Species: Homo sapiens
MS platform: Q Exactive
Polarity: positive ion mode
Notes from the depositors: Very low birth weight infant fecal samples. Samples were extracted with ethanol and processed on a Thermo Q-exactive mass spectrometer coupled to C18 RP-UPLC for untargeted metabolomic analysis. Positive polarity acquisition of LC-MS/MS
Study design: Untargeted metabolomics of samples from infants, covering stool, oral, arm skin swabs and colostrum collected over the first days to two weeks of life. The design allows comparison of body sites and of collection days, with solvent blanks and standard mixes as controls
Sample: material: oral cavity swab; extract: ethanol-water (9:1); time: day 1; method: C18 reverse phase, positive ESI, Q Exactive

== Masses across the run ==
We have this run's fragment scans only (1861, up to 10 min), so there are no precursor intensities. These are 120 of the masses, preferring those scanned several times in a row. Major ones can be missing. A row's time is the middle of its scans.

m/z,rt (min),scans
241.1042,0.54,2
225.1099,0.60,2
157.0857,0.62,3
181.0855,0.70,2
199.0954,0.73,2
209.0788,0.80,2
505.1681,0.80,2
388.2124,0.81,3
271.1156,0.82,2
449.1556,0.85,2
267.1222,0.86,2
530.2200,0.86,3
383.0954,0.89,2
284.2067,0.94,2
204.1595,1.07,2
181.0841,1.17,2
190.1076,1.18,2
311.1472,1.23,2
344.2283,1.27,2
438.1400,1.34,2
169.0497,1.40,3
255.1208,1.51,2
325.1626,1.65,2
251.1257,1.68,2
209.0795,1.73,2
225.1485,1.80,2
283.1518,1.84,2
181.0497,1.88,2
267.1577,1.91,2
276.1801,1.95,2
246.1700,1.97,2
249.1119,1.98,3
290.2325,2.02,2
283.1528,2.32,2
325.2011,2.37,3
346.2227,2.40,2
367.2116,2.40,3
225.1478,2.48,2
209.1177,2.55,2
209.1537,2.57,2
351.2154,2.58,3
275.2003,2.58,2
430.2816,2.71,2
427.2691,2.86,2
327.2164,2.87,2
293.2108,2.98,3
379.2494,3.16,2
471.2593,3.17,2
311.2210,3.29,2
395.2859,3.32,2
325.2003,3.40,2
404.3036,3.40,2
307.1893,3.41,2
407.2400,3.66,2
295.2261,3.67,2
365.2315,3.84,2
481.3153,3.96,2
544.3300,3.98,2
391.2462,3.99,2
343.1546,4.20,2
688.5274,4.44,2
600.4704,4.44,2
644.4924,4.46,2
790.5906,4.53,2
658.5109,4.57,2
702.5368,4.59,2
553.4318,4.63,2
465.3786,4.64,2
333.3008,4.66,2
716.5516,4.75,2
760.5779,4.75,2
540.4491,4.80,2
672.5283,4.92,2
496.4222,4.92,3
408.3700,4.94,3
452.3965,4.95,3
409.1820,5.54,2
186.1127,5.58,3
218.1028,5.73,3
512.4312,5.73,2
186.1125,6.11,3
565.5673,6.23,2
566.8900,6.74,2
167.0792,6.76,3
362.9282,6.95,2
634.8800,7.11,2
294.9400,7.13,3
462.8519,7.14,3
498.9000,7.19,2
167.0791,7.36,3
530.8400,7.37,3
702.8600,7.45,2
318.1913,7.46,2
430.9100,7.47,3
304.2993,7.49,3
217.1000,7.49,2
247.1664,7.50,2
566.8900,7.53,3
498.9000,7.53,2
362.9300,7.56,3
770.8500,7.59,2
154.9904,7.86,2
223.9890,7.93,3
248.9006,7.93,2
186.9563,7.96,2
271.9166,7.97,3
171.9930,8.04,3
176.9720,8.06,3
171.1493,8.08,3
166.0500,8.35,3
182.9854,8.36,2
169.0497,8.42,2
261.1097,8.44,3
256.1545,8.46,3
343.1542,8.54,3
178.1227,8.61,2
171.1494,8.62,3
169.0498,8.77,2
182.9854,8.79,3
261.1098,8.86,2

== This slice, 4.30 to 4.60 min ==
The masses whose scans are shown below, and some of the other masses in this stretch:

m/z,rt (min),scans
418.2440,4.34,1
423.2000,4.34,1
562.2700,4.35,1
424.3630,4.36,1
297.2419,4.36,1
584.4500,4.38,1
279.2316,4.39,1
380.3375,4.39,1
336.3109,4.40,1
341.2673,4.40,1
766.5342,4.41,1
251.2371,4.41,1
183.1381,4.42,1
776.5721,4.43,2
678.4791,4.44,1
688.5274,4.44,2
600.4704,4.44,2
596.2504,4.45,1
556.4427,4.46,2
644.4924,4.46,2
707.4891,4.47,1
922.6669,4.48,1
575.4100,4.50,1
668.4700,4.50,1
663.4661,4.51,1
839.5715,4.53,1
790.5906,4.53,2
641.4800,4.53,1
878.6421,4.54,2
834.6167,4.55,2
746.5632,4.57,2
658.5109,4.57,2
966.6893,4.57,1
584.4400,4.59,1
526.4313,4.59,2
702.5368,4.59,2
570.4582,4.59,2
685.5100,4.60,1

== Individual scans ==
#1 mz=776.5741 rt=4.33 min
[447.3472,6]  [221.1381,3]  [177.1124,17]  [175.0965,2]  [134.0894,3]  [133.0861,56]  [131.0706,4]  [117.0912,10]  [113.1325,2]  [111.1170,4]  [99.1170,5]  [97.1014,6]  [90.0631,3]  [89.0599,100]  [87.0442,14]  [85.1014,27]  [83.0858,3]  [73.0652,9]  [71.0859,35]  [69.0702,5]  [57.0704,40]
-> C38H82NO14+; most likely C38H78O14 as [M+NH4]+. No structure assigned. Confidence 0.85. Class: Organooxygen compounds.
Fragment ions: 177.1124 C8H17O4+; 133.0861 C6H13O3+; 131.0706 C6H11O3+; 117.0912 C6H13O2+; 111.1170 C8H15+; 99.1170 C7H15+; 97.1014 C7H13+; 89.0599 C4H9O2+; 87.0442 C4H7O2+; 85.1014 C6H13+; 73.0652 C4H9O+; 71.0859 C5H11+; 69.0702 C5H9+; 57.0704 C4H9+

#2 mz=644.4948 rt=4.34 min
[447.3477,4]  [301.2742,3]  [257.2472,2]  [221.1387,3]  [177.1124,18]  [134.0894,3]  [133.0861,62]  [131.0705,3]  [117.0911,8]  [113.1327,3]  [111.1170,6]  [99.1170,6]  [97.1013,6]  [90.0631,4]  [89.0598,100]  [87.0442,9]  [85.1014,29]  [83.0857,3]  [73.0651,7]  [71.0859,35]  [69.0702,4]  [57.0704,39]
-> [M+NH4]+ of C32H66O11; a weak lead is CCCCCCCCCCCCOCCOCCOCCOCCOCCOCCOCCOCCOCCOCCO or something close to it. Confidence 0.54.
Fragment ions: 177.1124 C8H17O4+; 133.0861 C6H13O3+; 117.0911 C6H13O2+; 111.1170 C8H15+; 99.1170 C7H15+; 97.1013 C7H13+; 89.0598 C4H9O2+; 87.0442 C4H7O2+; 85.1014 C6H13+; 73.0651 C4H9O+; 71.0859 C5H11+; 57.0704 C4H9+

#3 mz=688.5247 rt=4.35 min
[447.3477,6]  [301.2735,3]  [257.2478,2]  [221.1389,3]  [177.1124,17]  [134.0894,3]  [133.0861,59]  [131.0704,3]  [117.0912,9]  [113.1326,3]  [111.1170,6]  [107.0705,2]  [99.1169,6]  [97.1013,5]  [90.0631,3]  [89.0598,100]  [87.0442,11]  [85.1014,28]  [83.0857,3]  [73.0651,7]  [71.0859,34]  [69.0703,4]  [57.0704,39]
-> [M+NH4]+ of C34H70O12; a weak lead is CCCCCCCCCCCCOCCOCCOCCOCCOCCOCCOCCOCCOCCOCCOCCO or something close to it. Confidence 0.57.
Fragment ions: 177.1124 C8H17O4+; 133.0861 C6H13O3+; 117.0912 C6H13O2+; 111.1170 C8H15+; 99.1169 C7H15+; 97.1013 C7H13+; 89.0598 C4H9O2+; 87.0442 C4H7O2+; 85.1014 C6H13+; 73.0651 C4H9O+; 71.0859 C5H11+; 69.0703 C5H9+; 57.0704 C4H9+

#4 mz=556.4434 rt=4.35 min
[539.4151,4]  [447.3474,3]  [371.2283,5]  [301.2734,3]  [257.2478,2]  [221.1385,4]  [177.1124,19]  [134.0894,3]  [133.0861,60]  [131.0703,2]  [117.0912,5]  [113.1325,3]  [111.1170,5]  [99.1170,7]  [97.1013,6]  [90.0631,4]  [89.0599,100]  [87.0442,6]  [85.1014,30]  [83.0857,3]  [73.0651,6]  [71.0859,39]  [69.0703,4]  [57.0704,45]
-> [M+NH4]+ of C28H58O9; probably Octaethylene glycol monododecyl ether, CCCCCCCCCCCCOCCOCCOCCOCCOCCOCCOCCOCCO or a near isomer. Confidence 0.74.
Fragment ions: 539.4151 C28H59O9+ (NH3 lost); 371.2283 C16H35O9+ (C12H27N lost); 177.1124 C8H17O4+; 133.0861 C6H13O3+; 117.0912 C6H13O2+; 111.1170 C8H15+; 99.1170 C7H15+; 97.1013 C7H13+; 89.0599 C4H9O2+; 87.0442 C4H7O2+; 85.1014 C6H13+; 73.0651 C4H9O+; 71.0859 C5H11+; 69.0703 C5H9+; 57.0704 C4H9+

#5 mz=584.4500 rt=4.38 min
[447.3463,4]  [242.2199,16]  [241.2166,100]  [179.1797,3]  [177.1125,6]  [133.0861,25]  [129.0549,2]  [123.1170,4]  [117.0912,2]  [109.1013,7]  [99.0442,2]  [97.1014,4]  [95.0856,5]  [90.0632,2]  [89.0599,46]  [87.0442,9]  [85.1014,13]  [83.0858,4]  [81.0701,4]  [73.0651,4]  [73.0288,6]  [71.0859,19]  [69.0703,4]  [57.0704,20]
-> Ranked ion formulas (unconfirmed): C33H62NO7+, score 0.29. Small ions: 109.1013 C8H13+, 89.0599 C4H9O2+, 87.0442 C4H7O2+, 85.1014 C6H13+, 73.0288 C3H5O2+, 71.0859 C5H11+, 57.0704 C4H9+. Commonly read as 89.0599 (polyethylene glycol unit), though other structures fit.

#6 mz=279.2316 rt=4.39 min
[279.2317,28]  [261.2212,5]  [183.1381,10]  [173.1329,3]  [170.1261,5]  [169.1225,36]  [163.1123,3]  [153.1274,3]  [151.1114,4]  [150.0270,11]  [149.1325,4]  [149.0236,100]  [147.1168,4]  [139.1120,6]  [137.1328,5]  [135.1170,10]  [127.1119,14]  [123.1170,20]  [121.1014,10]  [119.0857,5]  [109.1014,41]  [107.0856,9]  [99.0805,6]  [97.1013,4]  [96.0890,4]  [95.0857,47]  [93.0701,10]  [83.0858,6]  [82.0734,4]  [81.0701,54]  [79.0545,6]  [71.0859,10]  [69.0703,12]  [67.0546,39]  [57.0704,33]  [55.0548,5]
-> Ion formula C18H31O2+; adduct and structure open. Confidence 1.00. Class: Fatty Acyls.
Fragment ions: 279.2317 C18H31O2+ precursor; 261.2212 C18H29O+ (H2O lost); 183.1381 C11H19O2+ (C7H12 lost); 169.1225 C10H17O2+ (C8H14 lost); 147.1168 C11H15+ (C7H16O2 lost); 139.1120 C9H15O+ (C9H16O lost); 137.1328 C10H17+ (C8H14O2 lost); 135.1170 C10H15+ (C8H16O2 lost); 127.1119 C8H15O+ (C10H16O lost); 123.1170 C9H15+ (C9H16O2 lost); 121.1014 C9H13+ (C9H18O2 lost); 119.0857 C9H11+ (C9H20O2 lost); 109.1014 C8H13+ (C10H18O2 lost); 107.0856 C8H11+ (C10H20O2 lost); 99.0805 C6H11O+ (C12H20O lost); 97.1013 C7H13+ (C11H18O2 lost); 95.0857 C7H11+ (C11H20O2 lost); 93.0701 C7H9+ (C11H22O2 lost); 83.0858 C6H11+ (C12H20O2 lost); 81.0701 C6H9+ (C12H22O2 lost); 79.0545 C6H7+; 71.0859 C5H11+; 69.0703 C5H9+; 67.0546 C5H7+; 57.0704 C4H9+; 55.0548 C4H7+

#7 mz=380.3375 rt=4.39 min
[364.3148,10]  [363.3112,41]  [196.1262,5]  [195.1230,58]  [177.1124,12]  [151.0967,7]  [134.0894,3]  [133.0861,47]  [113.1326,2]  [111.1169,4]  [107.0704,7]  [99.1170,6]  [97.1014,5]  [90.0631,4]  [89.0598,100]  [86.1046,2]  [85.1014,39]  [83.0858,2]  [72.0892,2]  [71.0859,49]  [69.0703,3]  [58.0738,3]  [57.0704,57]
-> [M+NH4]+ of C20H42O5; probably 3,6,9,12-Tetraoxatetracosan-1-ol, CCCCCCCCCCCCOCCOCCOCCOCCO or a near isomer. Confidence 0.79.
Fragment ions: 363.3112 C20H43O5+ (NH3 lost); 195.1230 C8H19O5+ (C12H27N lost); 151.0967 C6H15O4+; 111.1169 C8H15+; 107.0704 C4H11O3+; 99.1170 C7H15+; 97.1014 C7H13+; 85.1014 C6H13+; 71.0859 C5H11+; 57.0704 C4H9+

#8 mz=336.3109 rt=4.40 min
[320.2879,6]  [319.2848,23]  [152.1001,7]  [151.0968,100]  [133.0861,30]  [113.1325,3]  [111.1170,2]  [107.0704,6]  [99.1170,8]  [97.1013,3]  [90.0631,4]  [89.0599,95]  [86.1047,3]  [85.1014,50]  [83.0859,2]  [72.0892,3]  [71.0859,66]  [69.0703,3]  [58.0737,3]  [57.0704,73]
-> [M+NH4]+ of C18H38O4; probably Triethylene Glycol Monododecyl Ether, CCCCCCCCCCCCOCCOCCOCCO or a near isomer. Confidence 0.79.
Fragment ions: 319.2848 C18H39O4+ (NH3 lost); 151.0968 C6H15O4+ (C12H27N lost); 107.0704 C4H11O3+; 99.1170 C7H15+; 85.1014 C6H13+; 71.0859 C5H11+; 57.0704 C4H9+

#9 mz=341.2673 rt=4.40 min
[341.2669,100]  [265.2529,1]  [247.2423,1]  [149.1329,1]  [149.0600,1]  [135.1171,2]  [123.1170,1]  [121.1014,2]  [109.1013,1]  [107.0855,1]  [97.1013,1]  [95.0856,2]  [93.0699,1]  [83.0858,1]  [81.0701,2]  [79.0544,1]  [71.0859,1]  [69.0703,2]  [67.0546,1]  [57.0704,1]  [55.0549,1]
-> Elutes with scan 8, and the two masses fit one molecule, C18H38O4, as [M+NH4]+ there and [M+Na]+ here. From this scan alone: Ion formula C20H37O4+; adduct and structure open. Confidence 1.00.
Fragment ions: 341.2669 C20H37O4+ precursor; 265.2529 C18H33O+ (C2H4O3 lost); 247.2423 C18H31+ (C2H6O4 lost); 149.1329 C11H17+ (C9H20O4 lost); 149.0600 C9H9O2+; 135.1171 C10H15+; 123.1170 C9H15+; 121.1014 C9H13+; 109.1013 C8H13+; 107.0855 C8H11+; 97.1013 C7H13+; 95.0856 C7H11+; 93.0699 C7H9+; 83.0858 C6H11+; 81.0701 C6H9+; 79.0544 C6H7+; 71.0859 C5H11+; 69.0703 C5H9+; 67.0546 C5H7+; 57.0704 C4H9+; 55.0549 C4H7+

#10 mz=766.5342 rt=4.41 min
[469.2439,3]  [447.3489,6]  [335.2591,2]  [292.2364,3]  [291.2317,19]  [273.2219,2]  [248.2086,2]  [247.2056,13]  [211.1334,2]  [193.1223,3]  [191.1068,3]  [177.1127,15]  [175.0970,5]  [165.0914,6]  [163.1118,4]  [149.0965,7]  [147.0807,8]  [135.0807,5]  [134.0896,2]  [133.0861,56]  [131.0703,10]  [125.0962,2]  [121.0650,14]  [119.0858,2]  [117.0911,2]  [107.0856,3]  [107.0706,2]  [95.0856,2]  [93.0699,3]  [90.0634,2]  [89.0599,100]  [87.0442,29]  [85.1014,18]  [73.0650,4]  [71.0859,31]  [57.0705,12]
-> [M+NH4]+ of C39H72O13; a weak lead is CCCCCCCCCc1ccc(OCCOCCOCCOCCOCCOCCOCCOCCOCCOCCOCCOCCO)cc1 or something close to it. Confidence 0.52.
Structure candidates for C39H72O13 [M+NH4]+, most likely first: CCCCCCCCCc1ccc(OCCOCCOCCOCCOCCOCCOCCOCCOCCOCCOCCOCCO)cc1, p=0.33; CCCCCCC(C)(C)c1ccc(OCCOCCOCCOCCOCCOCCOCCOCCOCCOCCOCCOCCO)cc1, p=0.04; something else, p=0.63
Fragment ions: 291.2317 C19H31O2+; 247.2056 C17H27O+; 177.1127 C8H17O4+; 175.0970 C8H15O4+; 165.0914 C10H13O2+; 149.0965 C10H13O+; 147.0807 C10H11O+; 135.0807 C9H11O+; 133.0861 C6H13O3+; 131.0703 C6H11O3+; 121.0650 C8H9O+; 89.0599 C4H9O2+; 87.0442 C4H7O2+; 85.1014 C6H13+; 71.0859 C5H11+; 57.0705 C4H9+

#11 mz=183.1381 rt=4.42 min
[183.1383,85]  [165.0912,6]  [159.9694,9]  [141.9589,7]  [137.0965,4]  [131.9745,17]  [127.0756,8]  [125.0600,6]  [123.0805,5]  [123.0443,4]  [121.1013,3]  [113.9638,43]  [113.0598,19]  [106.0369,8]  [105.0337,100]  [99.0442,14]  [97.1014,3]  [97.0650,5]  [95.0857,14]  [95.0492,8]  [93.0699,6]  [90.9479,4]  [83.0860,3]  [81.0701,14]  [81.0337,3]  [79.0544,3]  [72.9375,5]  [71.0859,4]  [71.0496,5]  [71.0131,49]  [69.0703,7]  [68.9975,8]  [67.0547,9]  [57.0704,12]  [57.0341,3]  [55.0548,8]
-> C11H19O2+; most likely C11H18O2 as [M+H]+. No structure assigned.

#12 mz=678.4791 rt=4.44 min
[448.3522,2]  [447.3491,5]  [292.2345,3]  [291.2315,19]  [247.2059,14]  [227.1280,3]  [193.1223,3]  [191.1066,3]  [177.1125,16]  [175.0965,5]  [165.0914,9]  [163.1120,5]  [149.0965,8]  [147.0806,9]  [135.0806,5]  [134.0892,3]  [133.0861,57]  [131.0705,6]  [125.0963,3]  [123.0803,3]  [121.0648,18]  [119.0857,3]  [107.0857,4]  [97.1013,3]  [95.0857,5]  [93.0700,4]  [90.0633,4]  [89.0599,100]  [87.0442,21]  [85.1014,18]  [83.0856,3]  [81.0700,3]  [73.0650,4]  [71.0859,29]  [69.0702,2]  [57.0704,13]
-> C35H68NO11+; most likely C35H64O11 as [M+NH4]+. No structure assigned. Confidence 0.97.
Structure candidates for C35H64O11 [M+NH4]+, most likely first: CCCCCCCCCc1ccc(OCCOCCOCCOCCOCCOCCOCCOCCOCCOCCO)cc1, p=0.29; CCCCCCC(C)(C)c1ccc(OCCOCCOCCOCCOCCOCCOCCOCCOCCOCCO)cc1, p=0.14; CC(C)C(C)CC(C)(C)c1ccc(OCCOCCOCCOCCOCCOCCOCCOCCOCCOCCO)cc1, p=0.06; CC(C)CCCCCCc1ccc(OCCOCCOCCOCCOCCOCCOCCOCCOCCOCCO)cc1, p=0.03; something else, p=0.48
Fragment ions: 291.2315 C19H31O2+; 247.2059 C17H27O+; 177.1125 C8H17O4+; 175.0965 C8H15O4+; 165.0914 C10H13O2+; 163.1120 C11H15O+; 149.0965 C10H13O+; 147.0806 C10H11O+; 135.0806 C9H11O+; 133.0861 C6H13O3+; 131.0705 C6H11O3+; 121.0648 C8H9O+; 107.0857 C8H11+; 95.0857 C7H11+; 89.0599 C4H9O2+; 87.0442 C4H7O2+; 85.1014 C6H13+; 73.0650 C4H9O+; 71.0859 C5H11+; 57.0704 C4H9+

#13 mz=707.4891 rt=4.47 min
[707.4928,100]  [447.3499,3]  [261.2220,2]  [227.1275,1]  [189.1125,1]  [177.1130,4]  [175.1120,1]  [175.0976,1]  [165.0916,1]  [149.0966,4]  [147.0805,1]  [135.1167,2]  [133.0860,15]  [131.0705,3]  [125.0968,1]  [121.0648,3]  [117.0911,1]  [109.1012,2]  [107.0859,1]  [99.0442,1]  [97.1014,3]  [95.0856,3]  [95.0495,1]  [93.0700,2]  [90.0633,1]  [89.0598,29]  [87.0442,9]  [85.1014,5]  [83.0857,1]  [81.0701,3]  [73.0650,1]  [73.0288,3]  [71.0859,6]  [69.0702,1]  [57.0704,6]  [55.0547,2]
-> C35H72NaO12+; most likely C35H72O12 as [M+Na]+. No structure assigned. Another ion of the same compound would help confirm this. Confidence 0.83.
Fragment ions: 707.4928 C35H72NaO12+ precursor; 261.2220 C18H29O+; 189.1125 C9H17O4+; 177.1130 C8H17O4+; 165.0916 C10H13O2+; 149.0966 C10H13O+; 147.0805 C10H11O+; 135.1167 C10H15+; 133.0860 C6H13O3+; 131.0705 C6H11O3+; 121.0648 C8H9O+; 109.1012 C8H13+; 107.0859 C8H11+; 97.1014 C7H13+; 95.0856 C7H11+; 93.0700 C7H9+; 89.0598 C4H9O2+; 87.0442 C4H7O2+; 85.1014 C6H13+; 83.0857 C6H11+; 81.0701 C6H9+; 73.0288 C3H5O2+; 71.0859 C5H11+; 69.0702 C5H9+; 57.0704 C4H9+; 55.0547 C4H7+

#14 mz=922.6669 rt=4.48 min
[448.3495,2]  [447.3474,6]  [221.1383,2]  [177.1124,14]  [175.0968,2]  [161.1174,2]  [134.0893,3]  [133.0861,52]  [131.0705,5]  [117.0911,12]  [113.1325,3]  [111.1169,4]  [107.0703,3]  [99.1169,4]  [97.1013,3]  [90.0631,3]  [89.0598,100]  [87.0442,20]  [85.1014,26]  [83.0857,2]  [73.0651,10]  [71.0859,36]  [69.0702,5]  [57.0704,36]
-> [M+NH4]+ of C45H92O17; a weak lead is CCCCCCCCCCCCCOCCOCCOCCOCCOCCOCCOCCOCCOCCOCCOCCOCCOCCOCCOCCOCCO or something close to it. Confidence 0.51.
Structure candidates for C45H92O17 [M+NH4]+, most likely first: CCCCCCCCCCCCCOCCOCCOCCOCCOCCOCCOCCOCCOCCOCCOCCOCCOCCOCCOCCOCCO, p=0.33; CC(C)CCCCCCCCCCOCCOCCOCCOCCOCCOCCOCCOCCOCCOCCOCCOCCOCCOCCOCCOCCO, p=0.09; something else, p=0.58
Fragment ions: 447.3474 C28H47O4+; 177.1124 C8H17O4+; 133.0861 C6H13O3+; 131.0705 C6H11O3+; 117.0911 C6H13O2+; 89.0598 C4H9O2+; 87.0442 C4H7O2+; 85.1014 C6H13+; 73.0651 C4H9O+; 71.0859 C5H11+; 69.0702 C5H9+; 57.0704 C4H9+

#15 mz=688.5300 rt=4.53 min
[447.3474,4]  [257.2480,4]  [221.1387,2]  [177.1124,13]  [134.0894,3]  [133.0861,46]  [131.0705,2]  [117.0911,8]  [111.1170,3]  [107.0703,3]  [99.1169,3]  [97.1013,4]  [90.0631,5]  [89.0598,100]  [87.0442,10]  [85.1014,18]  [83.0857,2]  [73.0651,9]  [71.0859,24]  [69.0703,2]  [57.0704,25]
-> Small ions: 89.0598 C4H9O2+, 87.0442 C4H7O2+, 85.1014 C6H13+, 71.0859 C5H11+, 57.0704 C4H9+. Commonly read as 89.0598 (polyethylene glycol unit), though other structures fit.

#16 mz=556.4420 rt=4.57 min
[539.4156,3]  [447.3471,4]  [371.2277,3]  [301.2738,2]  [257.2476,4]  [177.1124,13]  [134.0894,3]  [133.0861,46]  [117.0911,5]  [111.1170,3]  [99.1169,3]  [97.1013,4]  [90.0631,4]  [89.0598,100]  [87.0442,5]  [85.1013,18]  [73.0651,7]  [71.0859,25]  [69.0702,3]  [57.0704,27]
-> [M+NH4]+ of C28H58O9; probably Octaethylene glycol monododecyl ether, CCCCCCCCCCCCOCCOCCOCCOCCOCCOCCOCCOCCO or a near isomer. Confidence 0.74.
Fragment ions: 257.2476 C16H33O2+; 177.1124 C8H17O4+; 133.0861 C6H13O3+; 117.0911 C6H13O2+; 89.0598 C4H9O2+; 87.0442 C4H7O2+; 85.1013 C6H13+; 73.0651 C4H9O+; 71.0859 C5H11+; 57.0704 C4H9+

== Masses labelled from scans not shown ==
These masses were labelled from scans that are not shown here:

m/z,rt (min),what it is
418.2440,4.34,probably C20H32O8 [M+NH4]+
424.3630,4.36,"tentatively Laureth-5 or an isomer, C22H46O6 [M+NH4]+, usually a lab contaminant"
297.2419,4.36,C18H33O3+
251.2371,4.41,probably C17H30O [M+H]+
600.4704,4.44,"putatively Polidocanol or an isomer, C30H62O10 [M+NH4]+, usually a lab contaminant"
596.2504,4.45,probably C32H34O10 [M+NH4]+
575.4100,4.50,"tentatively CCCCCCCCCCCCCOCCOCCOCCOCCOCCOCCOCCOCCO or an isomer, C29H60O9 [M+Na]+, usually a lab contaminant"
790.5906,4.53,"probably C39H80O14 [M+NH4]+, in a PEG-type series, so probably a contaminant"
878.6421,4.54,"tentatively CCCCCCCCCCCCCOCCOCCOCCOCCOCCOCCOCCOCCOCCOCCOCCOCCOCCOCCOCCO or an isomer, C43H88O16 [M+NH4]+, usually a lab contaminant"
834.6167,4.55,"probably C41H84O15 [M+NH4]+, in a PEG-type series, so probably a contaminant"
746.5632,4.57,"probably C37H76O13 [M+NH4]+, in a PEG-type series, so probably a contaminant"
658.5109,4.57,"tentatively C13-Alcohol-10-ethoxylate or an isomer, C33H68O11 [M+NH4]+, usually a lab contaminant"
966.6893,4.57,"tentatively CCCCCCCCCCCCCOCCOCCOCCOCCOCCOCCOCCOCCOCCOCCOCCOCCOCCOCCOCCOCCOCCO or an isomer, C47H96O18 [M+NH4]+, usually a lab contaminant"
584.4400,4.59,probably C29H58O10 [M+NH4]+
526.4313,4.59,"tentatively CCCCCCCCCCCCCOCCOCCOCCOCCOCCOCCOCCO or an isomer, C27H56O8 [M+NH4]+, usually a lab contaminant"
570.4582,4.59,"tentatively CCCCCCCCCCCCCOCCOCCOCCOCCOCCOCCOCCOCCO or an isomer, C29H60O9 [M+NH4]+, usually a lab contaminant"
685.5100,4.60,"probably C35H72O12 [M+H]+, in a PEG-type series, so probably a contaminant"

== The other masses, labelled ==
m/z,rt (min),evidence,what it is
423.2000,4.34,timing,probably [M+Na]+ of the molecule that gives 418.2440 (C20H32O8)
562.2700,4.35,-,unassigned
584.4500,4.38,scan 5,unassigned
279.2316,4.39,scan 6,C18H31O2+
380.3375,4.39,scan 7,"likely 3,6,9,12-Tetraoxatetracosan-1-ol or an isomer, C20H42O5 [M+NH4]+, usually a lab contaminant"
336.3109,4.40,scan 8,"likely Triethylene Glycol Monododecyl Ether or an isomer, C18H38O4 [M+NH4]+, usually a lab contaminant"
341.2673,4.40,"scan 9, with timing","C20H37O4+, though it may just be [M+Na]+ of the molecule that gives 336.3109 (likely Triethylene Glycol Monododecyl Ether or an isomer), usually a lab contaminant"
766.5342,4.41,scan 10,"tentatively CCCCCCCCCc1ccc(OCCOCCOCCOCCOCCOCCOCCOCCOCCOCCOCCOCCO)cc1 or an isomer, C39H72O13 [M+NH4]+, usually a lab contaminant"
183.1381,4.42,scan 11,probably C11H18O2 [M+H]+
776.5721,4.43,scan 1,probably C38H78O14 [M+NH4]+
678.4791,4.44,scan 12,probably C35H64O11 [M+NH4]+
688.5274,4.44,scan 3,"tentatively CCCCCCCCCCCCOCCOCCOCCOCCOCCOCCOCCOCCOCCOCCOCCO or an isomer, C34H70O12 [M+NH4]+, usually a lab contaminant"
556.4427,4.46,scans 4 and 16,"likely Octaethylene glycol monododecyl ether or an isomer, C28H58O9 [M+NH4]+, usually a lab contaminant"
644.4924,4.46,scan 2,"tentatively CCCCCCCCCCCCOCCOCCOCCOCCOCCOCCOCCOCCOCCOCCO or an isomer, C32H66O11 [M+NH4]+, usually a lab contaminant"
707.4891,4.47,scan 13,probably C35H72O12 [M+Na]+
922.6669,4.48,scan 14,"tentatively CCCCCCCCCCCCCOCCOCCOCCOCCOCCOCCOCCOCCOCCOCCOCCOCCOCCOCCOCCOCCO or an isomer, C45H92O17 [M+NH4]+, usually a lab contaminant"
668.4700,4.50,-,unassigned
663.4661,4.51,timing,"probably [M+Na]+ of the molecule that gives 658.5109 (tentatively C13-Alcohol-10-ethoxylate or an isomer), usually a lab contaminant"
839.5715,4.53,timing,"probably [M+Na]+ of the molecule that gives 834.6167 (C41H84O15), in a PEG-type series, so probably a contaminant"
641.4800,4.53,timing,"probably [M+H]+ of the molecule that gives 658.5109 (tentatively C13-Alcohol-10-ethoxylate or an isomer), usually a lab contaminant"
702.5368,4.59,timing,"probably [M+NH4]+ of the molecule that gives 685.5100 (C35H72O12), in a PEG-type series, so probably a contaminant"

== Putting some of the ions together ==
- At 4.34 min, 2 masses probably come from one molecule, C20H32O8: 418.2440 [M+NH4]+ and 423.2000 [M+Na]+.
- At 4.55 min, 2 masses probably come from one molecule, C41H84O15, in a PEG-type series, so probably a contaminant: 834.6167 [M+NH4]+ and 839.5715 [M+Na]+.
- At 4.57 min, 3 masses probably come from one molecule, tentatively C13-Alcohol-10-ethoxylate or an isomer (C33H68O11), usually a lab contaminant: 658.5109 [M+NH4]+, 641.4800 [M+H]+ and 663.4661 [M+Na]+.
- At 4.60 min, 2 masses probably come from one molecule, C35H72O12, in a PEG-type series, so probably a contaminant: 685.5100 [M+H]+ and 702.5368 [M+NH4]+.